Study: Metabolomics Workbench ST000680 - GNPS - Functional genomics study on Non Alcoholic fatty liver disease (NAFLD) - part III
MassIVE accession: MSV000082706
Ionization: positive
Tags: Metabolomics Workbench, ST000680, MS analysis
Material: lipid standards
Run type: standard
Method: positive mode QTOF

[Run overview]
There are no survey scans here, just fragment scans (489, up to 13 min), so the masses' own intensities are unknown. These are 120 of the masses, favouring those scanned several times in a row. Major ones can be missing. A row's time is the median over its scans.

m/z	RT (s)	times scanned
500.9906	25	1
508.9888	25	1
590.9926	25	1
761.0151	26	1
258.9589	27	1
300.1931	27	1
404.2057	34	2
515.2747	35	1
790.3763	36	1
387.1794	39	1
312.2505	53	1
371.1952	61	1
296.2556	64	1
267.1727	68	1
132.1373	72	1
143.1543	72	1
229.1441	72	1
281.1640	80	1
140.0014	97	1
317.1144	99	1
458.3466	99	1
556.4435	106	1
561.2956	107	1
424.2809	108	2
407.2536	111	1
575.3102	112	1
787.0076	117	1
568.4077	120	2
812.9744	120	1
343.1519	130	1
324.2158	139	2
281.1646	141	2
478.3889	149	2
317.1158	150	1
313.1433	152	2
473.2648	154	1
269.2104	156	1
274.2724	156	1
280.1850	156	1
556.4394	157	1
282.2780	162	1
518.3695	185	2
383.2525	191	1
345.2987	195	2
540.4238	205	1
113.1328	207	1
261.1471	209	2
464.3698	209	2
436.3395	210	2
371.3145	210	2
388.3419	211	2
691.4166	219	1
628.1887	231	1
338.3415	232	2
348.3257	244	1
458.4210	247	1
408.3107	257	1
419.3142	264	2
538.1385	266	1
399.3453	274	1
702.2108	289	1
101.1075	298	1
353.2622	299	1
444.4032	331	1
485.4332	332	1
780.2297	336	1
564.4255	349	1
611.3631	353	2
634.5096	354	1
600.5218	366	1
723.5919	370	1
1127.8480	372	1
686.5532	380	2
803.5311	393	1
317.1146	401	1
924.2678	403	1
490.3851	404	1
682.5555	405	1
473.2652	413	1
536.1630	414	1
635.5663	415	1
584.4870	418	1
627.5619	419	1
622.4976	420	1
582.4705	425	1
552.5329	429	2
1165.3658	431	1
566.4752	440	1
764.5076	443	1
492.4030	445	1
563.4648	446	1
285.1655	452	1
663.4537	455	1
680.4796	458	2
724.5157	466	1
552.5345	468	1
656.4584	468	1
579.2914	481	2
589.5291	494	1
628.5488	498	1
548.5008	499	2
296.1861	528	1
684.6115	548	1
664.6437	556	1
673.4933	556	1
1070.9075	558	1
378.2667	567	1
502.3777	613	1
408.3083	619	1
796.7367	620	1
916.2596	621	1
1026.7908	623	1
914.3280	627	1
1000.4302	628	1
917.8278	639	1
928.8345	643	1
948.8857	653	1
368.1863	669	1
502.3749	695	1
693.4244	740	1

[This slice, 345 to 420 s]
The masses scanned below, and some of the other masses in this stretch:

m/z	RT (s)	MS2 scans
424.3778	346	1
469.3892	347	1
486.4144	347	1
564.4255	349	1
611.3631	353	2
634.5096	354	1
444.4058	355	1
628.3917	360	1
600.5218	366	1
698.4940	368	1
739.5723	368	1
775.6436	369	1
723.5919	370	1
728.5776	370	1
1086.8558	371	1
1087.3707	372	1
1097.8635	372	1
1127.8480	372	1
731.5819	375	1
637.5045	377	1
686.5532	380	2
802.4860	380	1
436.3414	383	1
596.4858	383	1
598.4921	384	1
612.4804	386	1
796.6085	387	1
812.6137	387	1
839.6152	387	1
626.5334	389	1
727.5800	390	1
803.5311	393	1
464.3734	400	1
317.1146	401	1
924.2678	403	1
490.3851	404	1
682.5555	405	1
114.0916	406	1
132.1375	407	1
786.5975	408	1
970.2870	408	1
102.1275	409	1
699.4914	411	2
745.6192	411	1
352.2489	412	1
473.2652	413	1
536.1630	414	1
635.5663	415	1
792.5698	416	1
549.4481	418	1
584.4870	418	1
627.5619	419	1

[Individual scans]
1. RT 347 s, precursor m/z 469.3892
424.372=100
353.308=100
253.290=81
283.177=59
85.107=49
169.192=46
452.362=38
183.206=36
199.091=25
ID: The ion is C28H53O5+. This ion alone may not settle the call.

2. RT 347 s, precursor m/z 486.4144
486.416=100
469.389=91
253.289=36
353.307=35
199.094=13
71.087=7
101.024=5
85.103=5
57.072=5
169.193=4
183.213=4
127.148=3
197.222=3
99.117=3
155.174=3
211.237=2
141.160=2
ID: C28H56NO5+; most likely C28H52O5 as [M+NH4]+. No structure assigned.
Peak formulas, by exact mass:
- 486.416 = C28H56NO5+ precursor
- 469.389 = C28H53O5+ (loss of NH3)
- 353.307 = C22H41O3+
- 253.289 = C18H37+
- 101.024 = C4H5O3+

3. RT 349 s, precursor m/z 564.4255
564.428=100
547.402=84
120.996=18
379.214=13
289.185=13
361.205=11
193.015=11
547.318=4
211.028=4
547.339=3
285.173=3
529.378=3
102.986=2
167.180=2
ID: Tentatively Propanoic acid, 3,3'-sulfonylbis-, didodecyl ester, CCCCCCCCCCCCOC(=O)CCS(=O)(=O)CCC(=O)OCCCCCCCCCCCC or a related isomer (C30H58O6S, [M+NH4]+).
Peak formulas, by exact mass:
- 564.428 = C30H62NO6S+ precursor
- 547.402 = C30H59O6S+ (loss of NH3)
- 379.214 = C18H35O6S+
- 211.028 = C6H11O6S+
- 120.996 = C3H5O3S+

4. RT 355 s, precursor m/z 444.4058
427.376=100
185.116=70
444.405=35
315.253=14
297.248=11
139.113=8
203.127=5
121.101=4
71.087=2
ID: C26H54NO4+; most likely C26H50O4 as [M+NH4]+. No structure assigned.
Peak formulas, by exact mass:
- 444.405 = C26H54NO4+ precursor
- 427.376 = C26H51O4+ (loss of NH3)
- 315.253 = C18H35O4+
- 203.127 = C10H19O4+
- 185.116 = C10H17O3+
- 139.113 = C9H15O+

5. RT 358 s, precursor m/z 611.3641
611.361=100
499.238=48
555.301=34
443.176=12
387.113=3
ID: Best ion formula, uncertain: C40H52O3P+.
Peak formulas, by exact mass:
- 611.361 = C40H52O3P+ precursor
- 555.301 = C36H44O3P+ (loss of C4H8)
- 499.238 = C32H36O3P+
- 443.176 = C28H28O3P+
- 387.113 = C24H20O3P+
Structure candidates for C40H51O3P [M+H]+, most likely first:
- CC(C)(C)c1ccc(OP(Oc2ccc(-c3ccccc3)cc2)Oc2ccc(C(C)(C)C)cc2C(C)(C)C)c(C(C)(C)C)c1 (in silico) 10%
- none of these 90%

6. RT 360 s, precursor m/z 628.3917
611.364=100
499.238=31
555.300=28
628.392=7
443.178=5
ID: Mass differences fit NH3 to 611.364. Ranked ion formulas (unconfirmed): C29H58NO13+ 0.33; C47H50N+ 0.09. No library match.

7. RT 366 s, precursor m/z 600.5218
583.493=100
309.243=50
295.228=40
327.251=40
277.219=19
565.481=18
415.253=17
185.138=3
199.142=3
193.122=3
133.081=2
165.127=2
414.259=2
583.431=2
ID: Mass differences fit NH3 to 583.493. Ranked ion formulas (unconfirmed): C35H70NO6+ 0.55. The first would be C35H66O6 as [M+NH4]+. Assuming C35H70NO6+: peaks explained: 583.493 C35H67O6+, 565.481 C35H65O5+, 327.251 C19H35O4+, 309.243 C19H33O3+, 295.228 C18H31O3+. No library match.

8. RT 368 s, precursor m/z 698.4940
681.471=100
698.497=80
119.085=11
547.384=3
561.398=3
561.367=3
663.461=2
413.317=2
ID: Best ion formula, uncertain: C42H68NO7+.
Peak formulas, by exact mass:
- 698.497 = C42H68NO7+ precursor
- 681.471 = C42H65O7+ (loss of NH3)
- 119.085 = C9H11+
Structure candidates for C42H64O7 [M+NH4]+, most likely first:
- CCCCCCCCCCCCCCCCCC(=O)OCC(O)C1OC(c2ccc(C)c(C)c2)OC2COC(c3ccc(C)c(C)c3)OC21 14%
- none of these 86%

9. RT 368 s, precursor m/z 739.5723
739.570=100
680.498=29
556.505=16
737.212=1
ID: C40H81N2NaO6P+; most likely C40H81N2O6P as [M+Na]+. No structure assigned.
Peak formulas, by exact mass:
- 739.570 = C40H81N2NaO6P+ precursor
- 680.498 = C37H72NNaO6P+ (loss of C3H9N)

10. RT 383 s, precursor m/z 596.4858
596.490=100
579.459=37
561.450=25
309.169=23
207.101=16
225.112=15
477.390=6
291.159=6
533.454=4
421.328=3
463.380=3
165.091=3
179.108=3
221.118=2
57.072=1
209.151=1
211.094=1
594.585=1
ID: Best ion formula, uncertain: C35H66NO6+.
Peak formulas, by exact mass:
- 596.490 = C35H66NO6+ precursor
- 579.459 = C35H63O6+ (loss of NH3)
- 561.450 = C35H61O5+ (loss of H2O + NH3)
- 533.454 = C34H61O4+ (loss of CH5NO2)
- 477.390 = C30H53O4+
- 421.328 = C26H45O4+
- 309.169 = C17H25O5+
- 291.159 = C17H23O4+
- 225.112 = C12H17O4+
- 221.118 = C13H17O3+
- 207.101 = C12H15O3+
- 179.108 = C11H15O2+
- 165.091 = C10H13O2+

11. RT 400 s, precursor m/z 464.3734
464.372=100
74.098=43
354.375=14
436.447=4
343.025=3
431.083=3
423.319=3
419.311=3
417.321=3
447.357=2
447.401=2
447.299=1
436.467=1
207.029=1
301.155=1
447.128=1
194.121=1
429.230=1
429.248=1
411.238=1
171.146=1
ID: Best ion formula, uncertain: C28H50NO4+. A better scan would help confirm this.
Peak formulas, by exact mass:
- 464.372 = C28H50NO4+ precursor
- 74.098 = C4H12N+

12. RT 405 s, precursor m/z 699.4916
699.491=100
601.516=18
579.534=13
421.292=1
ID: Best ion formula, uncertain: C37H73NaO8P+.
Peak formulas, by exact mass:
- 699.491 = C37H73NaO8P+ precursor
- 601.516 = C37H70NaO4+ (loss of H3PO4)
- 579.534 = C35H72NaO4+

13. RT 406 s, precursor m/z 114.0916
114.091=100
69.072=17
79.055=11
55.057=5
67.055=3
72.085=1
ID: Mass differences fit H2O + NH3 to 79.055. Fragments with one fitting formula: 67.055 C5H7+. No formula scored well. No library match.

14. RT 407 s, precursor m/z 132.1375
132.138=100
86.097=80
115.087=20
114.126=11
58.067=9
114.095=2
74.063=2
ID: C7H18NO+; most likely C7H17NO as [M+H]+. No structure assigned. Class: Organonitrogen compounds.
Peak formulas, by exact mass:
- 132.138 = C7H18NO+ precursor
- 86.097 = C5H12N+ (loss of C2H6O)

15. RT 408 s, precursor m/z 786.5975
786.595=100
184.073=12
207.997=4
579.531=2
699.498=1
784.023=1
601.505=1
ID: [M+H]+ of PC 36:2, C44H84NO8P (rule-based lipid annotation).
Peak formulas, by exact mass:
- 786.595 = C44H85NO8P+ precursor
- 699.498 = C39H72O8P+ (loss of C5H13N)
- 579.531 = C37H71O4+
- 184.073 = C5H15NO4P+

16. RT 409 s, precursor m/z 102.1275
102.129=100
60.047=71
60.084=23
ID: Best ion formula, uncertain: C6H16N+.

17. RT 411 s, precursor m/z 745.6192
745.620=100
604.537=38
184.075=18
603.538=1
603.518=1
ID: The ion is C42H86N2O6P+.

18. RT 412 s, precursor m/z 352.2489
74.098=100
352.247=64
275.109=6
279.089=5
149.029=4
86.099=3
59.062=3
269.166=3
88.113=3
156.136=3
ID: The ion is C20H34NO4+. A better scan would help confirm this.
Peak formulas, by exact mass:
- 352.247 = C20H34NO4+ precursor
- 74.098 = C4H12N+

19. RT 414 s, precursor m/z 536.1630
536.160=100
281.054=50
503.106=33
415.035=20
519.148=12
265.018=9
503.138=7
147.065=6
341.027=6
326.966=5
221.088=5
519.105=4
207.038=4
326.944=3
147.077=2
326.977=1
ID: Likely siloxane background ion.

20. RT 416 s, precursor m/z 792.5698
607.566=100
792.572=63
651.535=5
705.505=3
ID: Fragments are those of a phosphatidylserine. Mass fits PS 36:0, C42H82NO10P, as [M+H]+.
Peak formulas, by exact mass:
- 792.572 = C42H83NO10P+ precursor
- 607.566 = C39H75O4+

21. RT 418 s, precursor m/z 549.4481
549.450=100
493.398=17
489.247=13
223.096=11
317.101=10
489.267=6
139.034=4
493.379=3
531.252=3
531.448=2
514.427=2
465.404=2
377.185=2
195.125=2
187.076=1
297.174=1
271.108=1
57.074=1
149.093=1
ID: The ion is C32H62NaO5+. This ion alone may not settle the call.

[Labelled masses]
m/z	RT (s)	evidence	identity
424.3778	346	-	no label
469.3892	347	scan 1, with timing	probably [M+H]+ of the molecule that gives 486.4144 (C28H52O5)
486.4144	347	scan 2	probably C28H52O5 [M+NH4]+
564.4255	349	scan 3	tentatively Propanoic acid, 3,3'-sulfonylbis-, didodecyl ester or an isomer, C30H58O6S [M+NH4]+, usually a lab contaminant
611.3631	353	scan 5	tentatively C40H52O3P+
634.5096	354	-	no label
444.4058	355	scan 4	probably C26H50O4 [M+NH4]+
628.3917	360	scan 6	no label
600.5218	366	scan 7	no label
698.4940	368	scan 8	tentatively C42H68NO7+
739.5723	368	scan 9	probably C40H81N2O6P [M+Na]+
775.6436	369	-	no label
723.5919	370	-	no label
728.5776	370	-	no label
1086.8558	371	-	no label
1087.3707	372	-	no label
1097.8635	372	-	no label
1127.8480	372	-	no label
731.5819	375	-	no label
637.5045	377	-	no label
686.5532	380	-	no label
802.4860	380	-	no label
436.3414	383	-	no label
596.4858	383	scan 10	tentatively C35H66NO6+
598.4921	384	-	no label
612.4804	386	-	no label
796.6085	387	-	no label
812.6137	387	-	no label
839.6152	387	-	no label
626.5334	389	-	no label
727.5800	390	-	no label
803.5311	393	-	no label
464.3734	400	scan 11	tentatively C28H50NO4+
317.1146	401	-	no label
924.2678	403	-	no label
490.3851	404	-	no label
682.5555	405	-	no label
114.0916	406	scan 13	no label
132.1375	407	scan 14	probably C7H17NO [M+H]+
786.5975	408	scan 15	PC 36:2, C44H84NO8P [M+H]+
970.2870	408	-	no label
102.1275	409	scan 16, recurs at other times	tentatively C6H16N+ (perhaps background, or a peak's tail)
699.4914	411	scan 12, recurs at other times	tentatively C37H73NaO8P+ (perhaps background, or a peak's tail)
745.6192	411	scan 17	probably C42H86N2O6P+
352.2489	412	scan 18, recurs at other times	probably C20H34NO4+ (perhaps background, or a peak's tail)
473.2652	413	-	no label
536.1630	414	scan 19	probably a siloxane background ion
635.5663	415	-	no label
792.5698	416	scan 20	PS 36:0, C42H82NO10P [M+H]+
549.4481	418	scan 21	probably C32H62NaO5+
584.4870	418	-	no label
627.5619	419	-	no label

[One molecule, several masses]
- At 347 s, 2 masses probably come from one molecule, C28H52O5: 486.4144 [M+NH4]+ and 469.3892 [M+H]+.